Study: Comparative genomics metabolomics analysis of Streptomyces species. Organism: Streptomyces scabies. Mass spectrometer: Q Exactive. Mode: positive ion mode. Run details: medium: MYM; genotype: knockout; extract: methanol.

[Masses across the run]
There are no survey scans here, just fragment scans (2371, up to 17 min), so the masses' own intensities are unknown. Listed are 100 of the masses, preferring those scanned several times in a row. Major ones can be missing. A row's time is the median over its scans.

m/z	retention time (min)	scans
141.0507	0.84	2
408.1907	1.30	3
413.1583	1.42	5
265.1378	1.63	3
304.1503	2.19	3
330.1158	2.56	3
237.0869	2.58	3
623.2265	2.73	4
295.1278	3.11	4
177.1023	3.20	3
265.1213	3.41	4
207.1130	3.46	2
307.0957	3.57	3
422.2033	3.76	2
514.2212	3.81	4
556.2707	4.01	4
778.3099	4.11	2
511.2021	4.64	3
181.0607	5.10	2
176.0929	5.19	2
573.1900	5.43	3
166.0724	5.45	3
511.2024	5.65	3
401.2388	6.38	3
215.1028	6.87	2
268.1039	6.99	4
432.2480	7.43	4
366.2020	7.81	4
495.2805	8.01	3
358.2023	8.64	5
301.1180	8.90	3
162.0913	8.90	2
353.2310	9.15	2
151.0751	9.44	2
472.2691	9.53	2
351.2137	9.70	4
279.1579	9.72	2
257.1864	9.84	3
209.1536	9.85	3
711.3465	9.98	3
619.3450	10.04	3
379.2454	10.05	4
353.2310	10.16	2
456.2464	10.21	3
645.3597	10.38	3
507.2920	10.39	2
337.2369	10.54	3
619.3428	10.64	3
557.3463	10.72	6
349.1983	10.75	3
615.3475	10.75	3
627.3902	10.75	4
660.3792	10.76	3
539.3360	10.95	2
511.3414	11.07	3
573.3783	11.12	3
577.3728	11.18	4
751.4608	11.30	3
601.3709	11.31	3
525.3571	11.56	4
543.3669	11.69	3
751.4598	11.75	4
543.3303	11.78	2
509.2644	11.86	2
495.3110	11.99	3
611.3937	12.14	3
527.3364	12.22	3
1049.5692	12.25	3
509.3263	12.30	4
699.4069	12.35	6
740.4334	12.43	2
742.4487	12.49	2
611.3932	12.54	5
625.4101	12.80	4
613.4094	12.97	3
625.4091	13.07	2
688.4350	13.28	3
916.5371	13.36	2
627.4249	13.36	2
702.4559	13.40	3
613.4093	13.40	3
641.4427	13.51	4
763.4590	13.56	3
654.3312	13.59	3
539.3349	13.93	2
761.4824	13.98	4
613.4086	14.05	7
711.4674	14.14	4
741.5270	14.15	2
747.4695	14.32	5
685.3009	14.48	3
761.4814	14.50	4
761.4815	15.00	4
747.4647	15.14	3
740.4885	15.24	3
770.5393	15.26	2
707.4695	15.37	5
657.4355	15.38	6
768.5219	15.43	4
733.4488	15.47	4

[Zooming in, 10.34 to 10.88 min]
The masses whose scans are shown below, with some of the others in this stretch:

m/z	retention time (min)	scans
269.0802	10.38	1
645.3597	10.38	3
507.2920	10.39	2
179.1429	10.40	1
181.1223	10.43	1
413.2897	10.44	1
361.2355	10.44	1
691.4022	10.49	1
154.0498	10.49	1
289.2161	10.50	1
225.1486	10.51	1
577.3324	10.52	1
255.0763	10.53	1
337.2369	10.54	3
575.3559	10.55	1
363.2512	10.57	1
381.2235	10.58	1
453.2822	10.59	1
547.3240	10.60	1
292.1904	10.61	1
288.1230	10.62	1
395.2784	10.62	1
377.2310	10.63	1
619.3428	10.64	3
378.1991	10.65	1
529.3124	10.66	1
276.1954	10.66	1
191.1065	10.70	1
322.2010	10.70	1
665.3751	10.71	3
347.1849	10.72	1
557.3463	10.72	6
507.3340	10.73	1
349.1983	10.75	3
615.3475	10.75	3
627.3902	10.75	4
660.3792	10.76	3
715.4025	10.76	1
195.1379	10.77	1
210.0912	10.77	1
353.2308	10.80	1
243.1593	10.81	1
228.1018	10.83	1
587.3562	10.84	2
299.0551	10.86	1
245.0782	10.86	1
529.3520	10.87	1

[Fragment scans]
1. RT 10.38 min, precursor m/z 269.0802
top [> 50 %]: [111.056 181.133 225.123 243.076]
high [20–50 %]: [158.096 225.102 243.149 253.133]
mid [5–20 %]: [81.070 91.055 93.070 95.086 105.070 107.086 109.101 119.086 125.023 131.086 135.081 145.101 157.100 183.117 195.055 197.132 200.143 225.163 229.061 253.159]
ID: Low-mass fragments fit 145.101 C11H13+, 135.081 C9H11O+, 131.086 C10H11+, 125.023 C6H5O3+, 119.086 C9H11+, 111.056 C5H7N2O+, 109.101 C8H13+, 107.086 C8H11+, 105.070 C8H9+, 95.086 C7H11+, 93.070 C7H9+, 91.055 C7H7+, 81.070 C6H9+.

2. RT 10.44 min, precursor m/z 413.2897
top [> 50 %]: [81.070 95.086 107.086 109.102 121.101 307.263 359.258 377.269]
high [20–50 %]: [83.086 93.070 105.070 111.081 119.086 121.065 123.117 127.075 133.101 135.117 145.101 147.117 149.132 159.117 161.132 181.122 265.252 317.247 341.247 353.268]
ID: C23H41O6+; most likely C23H40O6 as [M+H]+. No structure assigned.
Assigned peaks:
  m/z 81.070 C6H9+
  m/z 83.086 C6H11+
  m/z 93.070 C7H9+
  m/z 95.086 C7H11+
  m/z 105.070 C8H9+
  m/z 107.086 C8H11+
  m/z 109.102 C8H13+
  m/z 111.081 C7H11O+
  m/z 119.086 C9H11+
  m/z 121.065 C8H9O+
  m/z 121.101 C9H13+
  m/z 123.117 C9H15+
  m/z 127.075 C7H11O2+
  m/z 133.101 C10H13+
  m/z 135.117 C10H15+
  m/z 145.101 C11H13+
  m/z 147.117 C11H15+
  m/z 149.132 C11H17+
  m/z 159.117 C12H15+
  m/z 161.132 C12H17+
  m/z 181.122 C11H17O2+
  m/z 265.252 C18H33O+
  m/z 307.263 C20H35O2+
  m/z 317.247 C21H33O2+
  m/z 341.247 C23H33O2+
  m/z 353.268 C21H37O4+ (loss of C2H4O2)
  m/z 359.258 C23H35O3+ (loss of 3 H2O)
  m/z 377.269 C23H37O4+ (loss of 2 H2O)

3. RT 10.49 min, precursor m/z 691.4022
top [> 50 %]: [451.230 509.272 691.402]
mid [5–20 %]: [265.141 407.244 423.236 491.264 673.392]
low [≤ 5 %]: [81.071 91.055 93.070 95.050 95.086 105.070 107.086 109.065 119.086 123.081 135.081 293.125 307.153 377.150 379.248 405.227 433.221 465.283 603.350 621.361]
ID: C36H60NaO11+; most likely C36H60O11 as [M+Na]+. No structure assigned.
Ranked candidates for C36H60O11 [M+Na]+:
  CCC1(C2OC(C3OC(O)(CO)C(C)CC3C)CC2C)CCC(C2(C)CCC3(CC(=O)C(C)C(C(C)C(OC)C(C)C(=O)O)O3)O2)O1: 38%
  something else: 62%
Assigned peaks:
  m/z 93.070 C7H9+
  m/z 95.086 C7H11+
  m/z 105.070 C8H9+
  m/z 107.086 C8H11+
  m/z 135.081 C9H11O+
  m/z 265.141 C13H22NaO4+
  m/z 379.248 C22H35O5+
  m/z 407.244 C23H35O6+
  m/z 423.236 C21H36NaO7+
  m/z 433.221 C22H34NaO7+
  m/z 451.230 C22H36NaO8+
  m/z 491.264 C27H39O8+
  m/z 509.272 C25H42NaO9+
  m/z 603.350 C32H52NaO9+ (loss of C4H8O2)
  m/z 621.361 C32H54NaO10+ (loss of C4H6O)
  m/z 673.392 C36H58NaO10+ (loss of H2O)
  m/z 691.402 precursor

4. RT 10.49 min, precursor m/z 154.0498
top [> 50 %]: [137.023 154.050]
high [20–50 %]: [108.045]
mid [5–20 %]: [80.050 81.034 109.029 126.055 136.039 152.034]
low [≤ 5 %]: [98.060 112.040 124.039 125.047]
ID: C7H8NO3+; most likely C7H7NO3 as [M+H]+. No structure assigned.
Assigned peaks:
  m/z 80.050 C5H6N+ (loss of C2H2O3)
  m/z 81.034 C5H5O+ (loss of C2H3NO2)
  m/z 98.060 C5H8NO+ (loss of C2O2)
  m/z 108.045 C6H6NO+ (loss of CH2O2)
  m/z 109.029 C6H5O2+ (loss of CH3NO)
  m/z 126.055 C6H8NO2+ (loss of CO)
  m/z 136.039 C7H6NO2+ (loss of H2O)
  m/z 137.023 C7H5O3+ (loss of NH3)
  m/z 154.050 precursor

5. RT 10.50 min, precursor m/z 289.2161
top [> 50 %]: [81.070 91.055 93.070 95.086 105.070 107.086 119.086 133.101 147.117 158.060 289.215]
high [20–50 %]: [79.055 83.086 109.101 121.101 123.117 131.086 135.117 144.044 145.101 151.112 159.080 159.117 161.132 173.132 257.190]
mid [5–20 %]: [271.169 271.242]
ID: The ion is C19H29O2+.
Assigned peaks:
  m/z 79.055 C6H7+
  m/z 81.070 C6H9+
  m/z 83.086 C6H11+
  m/z 91.055 C7H7+
  m/z 93.070 C7H9+
  m/z 95.086 C7H11+
  m/z 105.070 C8H9+
  m/z 107.086 C8H11+
  m/z 109.101 C8H13+
  m/z 119.086 C9H11+
  m/z 121.101 C9H13+
  m/z 123.117 C9H15+
  m/z 131.086 C10H11+
  m/z 133.101 C10H13+
  m/z 135.117 C10H15+
  m/z 145.101 C11H13+
  m/z 147.117 C11H15+
  m/z 151.112 C10H15O+
  m/z 159.080 C11H11O+
  m/z 159.117 C12H15+
  m/z 161.132 C12H17+
  m/z 173.132 C13H17+
  m/z 257.190 C18H25O+ (loss of CH4O)
  m/z 289.215 precursor

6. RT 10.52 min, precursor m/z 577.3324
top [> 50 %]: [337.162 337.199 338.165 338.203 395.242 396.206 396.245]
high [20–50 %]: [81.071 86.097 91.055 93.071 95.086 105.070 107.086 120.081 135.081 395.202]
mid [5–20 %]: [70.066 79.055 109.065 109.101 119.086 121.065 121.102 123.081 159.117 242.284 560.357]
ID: Low-mass fragments fit 159.117 C12H15+, 135.081 C9H11O+, 123.081 C8H11O+, 121.102 C9H13+, 121.065 C8H9O+, 120.081 C8H10N+, 119.086 C9H11+, 109.101 C8H13+, 109.065 C7H9O+, 107.086 C8H11+, 105.070 C8H9+, 95.086 C7H11+, 93.071 C7H9+, 91.055 C7H7+, 86.097 C5H12N+, 81.071 C6H9+, 79.055 C6H7+. Often a marker: 120.081 (phenylalanine immonium), 91.055 (benzyl or tropylium), 86.097 (leucine or isoleucine immonium); isomers are possible.

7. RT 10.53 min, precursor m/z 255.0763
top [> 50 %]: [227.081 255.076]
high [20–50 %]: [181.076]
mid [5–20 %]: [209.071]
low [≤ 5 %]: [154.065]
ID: The ion is C14H11N2O3+.
Assigned peaks:
  m/z 181.076 C12H9N2+ (loss of C2H2O3)
  m/z 209.071 C13H9N2O+ (loss of CH2O2)
  m/z 227.081 C13H11N2O2+ (loss of CO)
  m/z 255.076 precursor

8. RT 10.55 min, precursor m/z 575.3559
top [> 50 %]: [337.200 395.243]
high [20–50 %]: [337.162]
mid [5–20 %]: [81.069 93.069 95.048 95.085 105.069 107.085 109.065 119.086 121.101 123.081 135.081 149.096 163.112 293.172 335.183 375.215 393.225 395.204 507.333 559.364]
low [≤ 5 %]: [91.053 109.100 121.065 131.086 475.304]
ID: Low-mass fragments fit 163.112 C11H15O+, 149.096 C10H13O+, 135.081 C9H11O+, 123.081 C8H11O+, 121.101 C9H13+, 119.086 C9H11+, 109.065 C7H9O+. Ranked ion formulas (unconfirmed): C31H52NaO8+ 0.23.

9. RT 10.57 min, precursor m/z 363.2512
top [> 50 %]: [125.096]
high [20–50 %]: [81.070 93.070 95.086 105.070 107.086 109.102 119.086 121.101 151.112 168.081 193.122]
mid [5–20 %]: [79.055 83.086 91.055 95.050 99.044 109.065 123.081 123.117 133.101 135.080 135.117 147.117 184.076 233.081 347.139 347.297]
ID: The ion is best explained as C22H35O4+.
Assigned peaks:
  m/z 79.055 C6H7+
  m/z 81.070 C6H9+
  m/z 83.086 C6H11+
  m/z 91.055 C7H7+
  m/z 93.070 C7H9+
  m/z 95.050 C6H7O+
  m/z 95.086 C7H11+
  m/z 99.044 C5H7O2+
  m/z 105.070 C8H9+
  m/z 107.086 C8H11+
  m/z 109.065 C7H9O+
  m/z 109.102 C8H13+
  m/z 119.086 C9H11+
  m/z 121.101 C9H13+
  m/z 123.081 C8H11O+
  m/z 123.117 C9H15+
  m/z 125.096 C8H13O+
  m/z 133.101 C10H13+
  m/z 135.080 C9H11O+
  m/z 135.117 C10H15+
  m/z 147.117 C11H15+
  m/z 151.112 C10H15O+
  m/z 193.122 C12H17O2+

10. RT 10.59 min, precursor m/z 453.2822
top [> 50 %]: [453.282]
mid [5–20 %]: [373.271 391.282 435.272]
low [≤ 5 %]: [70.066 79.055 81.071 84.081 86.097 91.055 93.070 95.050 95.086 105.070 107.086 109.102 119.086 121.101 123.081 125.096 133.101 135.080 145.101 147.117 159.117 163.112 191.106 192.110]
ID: Losses from the precursor: H2O to 435.272. Low-mass fragments fit 159.117 C12H15+, 147.117 C11H15+, 145.101 C11H13+, 135.080 C9H11O+, 133.101 C10H13+, 125.096 C8H13O+, 123.081 C8H11O+, 121.101 C9H13+, 119.086 C9H11+, 109.102 C8H13+, 107.086 C8H11+, 105.070 C8H9+, 95.086 C7H11+, 95.050 C6H7O+, 93.070 C7H9+, 91.055 C7H7+, 86.097 C5H12N+, 84.081 C5H10N+, 81.071 C6H9+, 79.055 C6H7+, 70.066 C4H8N+. Ranked ion formulas (unconfirmed): C20H41N2O9+ 0.12.

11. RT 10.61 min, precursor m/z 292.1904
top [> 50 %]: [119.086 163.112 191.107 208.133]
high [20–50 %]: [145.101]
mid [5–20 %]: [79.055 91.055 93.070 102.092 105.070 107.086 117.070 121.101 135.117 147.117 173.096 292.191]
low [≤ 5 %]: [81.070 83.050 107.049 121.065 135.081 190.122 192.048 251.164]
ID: The ion is C17H26NO3+.
Assigned peaks:
  m/z 79.055 C6H7+
  m/z 91.055 C7H7+
  m/z 93.070 C7H9+
  m/z 102.092 C5H12NO+
  m/z 105.070 C8H9+
  m/z 107.086 C8H11+
  m/z 117.070 C9H9+
  m/z 119.086 C9H11+
  m/z 121.101 C9H13+
  m/z 135.117 C10H15+
  m/z 145.101 C11H13+
  m/z 147.117 C11H15+
  m/z 163.112 C11H15O+
  m/z 173.096 C12H13O+
  m/z 191.107 C12H15O2+
  m/z 208.133 C12H18NO2+ (loss of C5H8O)
  m/z 292.191 precursor

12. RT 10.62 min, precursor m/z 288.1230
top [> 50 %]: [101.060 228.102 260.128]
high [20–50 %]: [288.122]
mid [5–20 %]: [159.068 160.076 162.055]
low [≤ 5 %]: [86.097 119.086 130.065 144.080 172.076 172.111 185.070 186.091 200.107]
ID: The ion is C16H18NO4+.
Assigned peaks:
  m/z 101.060 C5H9O2+
  m/z 160.076 C10H10NO+
  m/z 162.055 C9H8NO2+
  m/z 200.107 C13H14NO+ (loss of C3H4O3)
  m/z 228.102 C14H14NO2+ (loss of C2H4O2)
  m/z 260.128 C15H18NO3+ (loss of CO)
  m/z 288.122 precursor

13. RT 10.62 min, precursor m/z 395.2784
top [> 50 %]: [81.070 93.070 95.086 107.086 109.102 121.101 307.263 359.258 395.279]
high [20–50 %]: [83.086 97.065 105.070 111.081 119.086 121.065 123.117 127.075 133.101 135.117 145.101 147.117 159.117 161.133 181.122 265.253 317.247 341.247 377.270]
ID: Tentative composition C23H39O5+.
Assigned peaks:
  m/z 81.070 C6H9+
  m/z 83.086 C6H11+
  m/z 93.070 C7H9+
  m/z 95.086 C7H11+
  m/z 97.065 C6H9O+
  m/z 105.070 C8H9+
  m/z 107.086 C8H11+
  m/z 109.102 C8H13+
  m/z 111.081 C7H11O+
  m/z 119.086 C9H11+
  m/z 121.065 C8H9O+
  m/z 121.101 C9H13+
  m/z 123.117 C9H15+
  m/z 127.075 C7H11O2+
  m/z 133.101 C10H13+
  m/z 135.117 C10H15+
  m/z 145.101 C11H13+
  m/z 147.117 C11H15+
  m/z 159.117 C12H15+
  m/z 161.133 C12H17+
  m/z 181.122 C11H17O2+
  m/z 265.253 C18H33O+
  m/z 307.263 C20H35O2+ (loss of C3H4O3)
  m/z 317.247 C21H33O2+ (loss of C2H6O3)
  m/z 341.247 C23H33O2+ (loss of 3 H2O)
  m/z 359.258 C23H35O3+ (loss of 2 H2O)
  m/z 377.270 C23H37O4+ (loss of H2O)
  m/z 395.279 precursor

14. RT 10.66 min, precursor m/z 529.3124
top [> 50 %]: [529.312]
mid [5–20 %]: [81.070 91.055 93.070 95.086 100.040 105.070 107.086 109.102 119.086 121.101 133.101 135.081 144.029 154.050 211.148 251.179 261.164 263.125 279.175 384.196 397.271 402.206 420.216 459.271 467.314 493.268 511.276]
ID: Losses from the precursor: C5H8O4 to 397.271. Low-mass fragments fit 154.050 C7H8NO3+, 135.081 C9H11O+, 133.101 C10H13+, 121.101 C9H13+, 119.086 C9H11+, 109.102 C8H13+, 107.086 C8H11+, 105.070 C8H9+, 100.040 C4H6NO2+, 95.086 C7H11+, 93.070 C7H9+, 91.055 C7H7+, 81.070 C6H9+. Often a marker: 91.055 (benzyl or tropylium); isomers are possible. Ranked ion formulas (unconfirmed): C26H45N2O9+ 0.22; C27H49N2O4S2+ 0.12.

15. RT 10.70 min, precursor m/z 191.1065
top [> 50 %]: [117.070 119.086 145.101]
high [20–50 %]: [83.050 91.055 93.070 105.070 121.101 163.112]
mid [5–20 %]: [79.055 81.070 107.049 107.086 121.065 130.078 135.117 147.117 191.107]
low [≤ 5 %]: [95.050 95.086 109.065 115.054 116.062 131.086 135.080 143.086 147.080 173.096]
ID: The ion is C12H15O2+.
Assigned peaks:
  m/z 79.055 C6H7+
  m/z 81.070 C6H9+
  m/z 83.050 C5H7O+
  m/z 91.055 C7H7+
  m/z 93.070 C7H9+ (loss of C5H6O2)
  m/z 95.086 C7H11+ (loss of C5H4O2)
  m/z 105.070 C8H9+ (loss of C4H6O2)
  m/z 107.049 C7H7O+ (loss of C5H8O)
  m/z 107.086 C8H11+ (loss of C4H4O2)
  m/z 117.070 C9H9+ (loss of C3H6O2)
  m/z 119.086 C9H11+ (loss of C3H4O2)
  m/z 121.065 C8H9O+ (loss of C4H6O)
  m/z 121.101 C9H13+ (loss of C3H2O2)
  m/z 135.080 C9H11O+ (loss of C3H4O)
  m/z 135.117 C10H15+ (loss of C2O2)
  m/z 143.086 C11H11+ (loss of CH4O2)
  m/z 145.101 C11H13+ (loss of CH2O2)
  m/z 147.117 C11H15+ (loss of CO2)
  m/z 163.112 C11H15O+ (loss of CO)
  m/z 191.107 precursor

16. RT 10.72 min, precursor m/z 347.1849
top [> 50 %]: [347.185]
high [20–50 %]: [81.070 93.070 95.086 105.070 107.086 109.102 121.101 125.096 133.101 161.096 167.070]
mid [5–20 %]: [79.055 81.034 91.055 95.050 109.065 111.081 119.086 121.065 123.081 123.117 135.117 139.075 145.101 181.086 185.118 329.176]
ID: The ion is C20H27O5+.
Assigned peaks:
  m/z 79.055 C6H7+
  m/z 81.034 C5H5O+
  m/z 81.070 C6H9+
  m/z 91.055 C7H7+
  m/z 93.070 C7H9+
  m/z 95.050 C6H7O+
  m/z 95.086 C7H11+
  m/z 105.070 C8H9+
  m/z 107.086 C8H11+
  m/z 109.065 C7H9O+
  m/z 109.102 C8H13+
  m/z 111.081 C7H11O+
  m/z 119.086 C9H11+
  m/z 121.065 C8H9O+
  m/z 121.101 C9H13+
  m/z 123.081 C8H11O+
  m/z 123.117 C9H15+
  m/z 125.096 C8H13O+
  m/z 133.101 C10H13+
  m/z 135.117 C10H15+
  m/z 139.075 C8H11O2+
  m/z 145.101 C11H13+
  m/z 161.096 C11H13O+
  m/z 167.070 C9H11O3+
  m/z 181.086 C10H13O3+
  m/z 185.118 C10H17O3+
  m/z 329.176 C20H25O4+ (loss of H2O)
  m/z 347.185 precursor

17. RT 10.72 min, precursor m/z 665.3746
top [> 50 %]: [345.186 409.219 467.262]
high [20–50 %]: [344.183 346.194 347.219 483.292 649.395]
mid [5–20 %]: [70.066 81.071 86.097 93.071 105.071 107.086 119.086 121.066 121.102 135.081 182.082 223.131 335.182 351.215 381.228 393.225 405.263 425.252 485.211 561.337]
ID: [2M+Na]+ of C18H27NO4; a weak lead is CFA-L-isoleucine, CCC1C=C(C(=O)NC(C(=O)O)C(C)CC)C2CCC(=O)C2C1 or something close to it. Another ion of the same compound would help confirm this.
Assigned peaks:
  m/z 70.066 C4H8N+
  m/z 81.071 C6H9+
  m/z 86.097 C5H12N+
  m/z 93.071 C7H9+
  m/z 105.071 C8H9+
  m/z 107.086 C8H11+
  m/z 119.086 C9H11+
  m/z 121.066 C8H9O+
  m/z 121.102 C9H13+
  m/z 135.081 C9H11O+
  m/z 182.082 C9H12NO3+
  m/z 223.131 C11H20NaO3+
  m/z 344.183 C18H27NNaO4+
  m/z 345.186 C24H25O2+
  m/z 346.194 C24H26O2+•
  m/z 351.215 C18H32NaO5+
  m/z 381.228 C21H33O6+
  m/z 393.225 C20H34NaO6+
  m/z 409.219 C20H34NaO7+
  m/z 425.252 C21H38NaO7+
  m/z 467.262 C23H40NaO8+
  m/z 483.292 C24H44NaO8+

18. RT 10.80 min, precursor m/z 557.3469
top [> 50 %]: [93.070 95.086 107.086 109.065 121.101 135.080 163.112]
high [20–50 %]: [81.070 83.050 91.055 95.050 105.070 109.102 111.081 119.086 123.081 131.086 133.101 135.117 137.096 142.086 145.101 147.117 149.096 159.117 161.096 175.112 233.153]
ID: The ion is C33H49O7+.
Assigned peaks:
  m/z 81.070 C6H9+
  m/z 83.050 C5H7O+
  m/z 91.055 C7H7+
  m/z 93.070 C7H9+
  m/z 95.050 C6H7O+
  m/z 95.086 C7H11+
  m/z 105.070 C8H9+
  m/z 107.086 C8H11+
  m/z 109.065 C7H9O+
  m/z 109.102 C8H13+
  m/z 111.081 C7H11O+
  m/z 119.086 C9H11+
  m/z 121.101 C9H13+
  m/z 123.081 C8H11O+
  m/z 131.086 C10H11+
  m/z 133.101 C10H13+
  m/z 135.080 C9H11O+
  m/z 135.117 C10H15+
  m/z 137.096 C9H13O+
  m/z 145.101 C11H13+
  m/z 147.117 C11H15+
  m/z 149.096 C10H13O+
  m/z 159.117 C12H15+
  m/z 161.096 C11H13O+
  m/z 163.112 C11H15O+
  m/z 175.112 C12H15O+
  m/z 233.153 C15H21O2+

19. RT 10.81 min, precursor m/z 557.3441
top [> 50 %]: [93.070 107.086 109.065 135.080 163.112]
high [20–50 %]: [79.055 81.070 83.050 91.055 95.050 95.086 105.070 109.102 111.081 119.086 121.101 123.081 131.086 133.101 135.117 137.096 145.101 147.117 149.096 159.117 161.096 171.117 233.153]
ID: The ion is C33H49O7+.
Assigned peaks:
  m/z 79.055 C6H7+
  m/z 81.070 C6H9+
  m/z 83.050 C5H7O+
  m/z 91.055 C7H7+
  m/z 93.070 C7H9+
  m/z 95.050 C6H7O+
  m/z 95.086 C7H11+
  m/z 105.070 C8H9+
  m/z 107.086 C8H11+
  m/z 109.065 C7H9O+
  m/z 109.102 C8H13+
  m/z 111.081 C7H11O+
  m/z 119.086 C9H11+
  m/z 121.101 C9H13+
  m/z 123.081 C8H11O+
  m/z 131.086 C10H11+
  m/z 133.101 C10H13+
  m/z 135.080 C9H11O+
  m/z 135.117 C10H15+
  m/z 137.096 C9H13O+
  m/z 145.101 C11H13+
  m/z 147.117 C11H15+
  m/z 149.096 C10H13O+
  m/z 159.117 C12H15+
  m/z 161.096 C11H13O+
  m/z 163.112 C11H15O+
  m/z 171.117 C13H15+

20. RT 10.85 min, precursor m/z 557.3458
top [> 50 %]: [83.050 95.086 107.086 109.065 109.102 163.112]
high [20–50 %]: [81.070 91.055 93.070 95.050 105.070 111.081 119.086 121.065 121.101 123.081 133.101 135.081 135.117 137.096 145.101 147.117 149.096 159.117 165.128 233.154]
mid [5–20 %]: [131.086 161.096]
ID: Level 3: related to the [M+H]+ ion of Alisol C monoacetate, CC(=O)OC(CC(C)C1=C2CC(O)C3C4(C)CCC(=O)C(C)(C)C4CCC3(C)C2(C)CC1=O)C1OC1(C)C, with +CO (+27.9949 Da). 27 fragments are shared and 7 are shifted. That gives C33H48O7 ([M+H]+). The link is tentative.
Assigned peaks:
  m/z 81.070 C6H9+
  m/z 83.050 C5H7O+
  m/z 91.055 C7H7+
  m/z 93.070 C7H9+
  m/z 95.050 C6H7O+
  m/z 95.086 C7H11+
  m/z 105.070 C8H9+
  m/z 107.086 C8H11+
  m/z 109.065 C7H9O+
  m/z 109.102 C8H13+
  m/z 119.086 C9H11+
  m/z 121.065 C8H9O+
  m/z 121.101 C9H13+
  m/z 123.081 C8H11O+
  m/z 131.086 C10H11+
  m/z 133.101 C10H13+
  m/z 135.081 C9H11O+
  m/z 135.117 C10H15+
  m/z 137.096 C9H13O+
  m/z 145.101 C11H13+
  m/z 147.117 C11H15+
  m/z 149.096 C10H13O+
  m/z 159.117 C12H15+
  m/z 161.096 C11H13O+
  m/z 163.112 C11H15O+

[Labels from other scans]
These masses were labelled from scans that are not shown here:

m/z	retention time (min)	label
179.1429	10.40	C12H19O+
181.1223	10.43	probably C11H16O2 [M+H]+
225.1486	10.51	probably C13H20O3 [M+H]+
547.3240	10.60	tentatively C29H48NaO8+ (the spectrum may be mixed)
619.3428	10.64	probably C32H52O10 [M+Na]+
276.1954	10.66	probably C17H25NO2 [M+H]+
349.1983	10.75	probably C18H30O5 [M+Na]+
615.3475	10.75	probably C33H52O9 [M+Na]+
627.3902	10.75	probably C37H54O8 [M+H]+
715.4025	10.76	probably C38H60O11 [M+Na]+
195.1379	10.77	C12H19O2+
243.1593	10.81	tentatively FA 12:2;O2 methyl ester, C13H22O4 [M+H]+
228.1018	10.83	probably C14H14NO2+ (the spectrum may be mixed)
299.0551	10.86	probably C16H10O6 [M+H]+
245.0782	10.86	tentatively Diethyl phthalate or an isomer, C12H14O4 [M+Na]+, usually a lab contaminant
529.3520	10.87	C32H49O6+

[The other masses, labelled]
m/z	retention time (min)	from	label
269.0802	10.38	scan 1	unassigned
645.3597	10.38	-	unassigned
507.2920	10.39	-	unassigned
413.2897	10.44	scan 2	probably C23H40O6 [M+H]+
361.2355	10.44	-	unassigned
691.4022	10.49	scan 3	probably C36H60O11 [M+Na]+
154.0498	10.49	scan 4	probably C7H7NO3 [M+H]+
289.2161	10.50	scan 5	C19H29O2+
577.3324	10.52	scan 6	unassigned
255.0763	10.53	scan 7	C14H11N2O3+
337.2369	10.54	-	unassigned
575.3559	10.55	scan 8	unassigned
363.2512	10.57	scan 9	C22H35O4+
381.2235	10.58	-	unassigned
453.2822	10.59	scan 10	unassigned
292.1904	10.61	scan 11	C17H26NO3+
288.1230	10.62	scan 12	C16H18NO4+
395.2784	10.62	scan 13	tentatively C23H39O5+
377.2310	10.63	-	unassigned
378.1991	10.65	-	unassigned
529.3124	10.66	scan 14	unassigned
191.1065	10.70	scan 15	C12H15O2+
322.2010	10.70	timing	probably [M+H]+ of the molecule that gives 665.3751 (tentatively CFA-L-isoleucine or an isomer)
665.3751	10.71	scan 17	tentatively CFA-L-isoleucine or an isomer, C18H27NO4 [2M+Na]+
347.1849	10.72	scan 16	C20H27O5+
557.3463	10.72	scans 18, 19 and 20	probably C33H48O7 [M+H]+
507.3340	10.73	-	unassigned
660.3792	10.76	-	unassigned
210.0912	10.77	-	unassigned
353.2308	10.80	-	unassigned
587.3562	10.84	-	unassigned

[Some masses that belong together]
- At 10.71 min, 2 masses probably come from one molecule, tentatively CFA-L-isoleucine or an isomer (C18H27NO4): 665.3751 [2M+Na]+ and 322.2010 [M+H]+.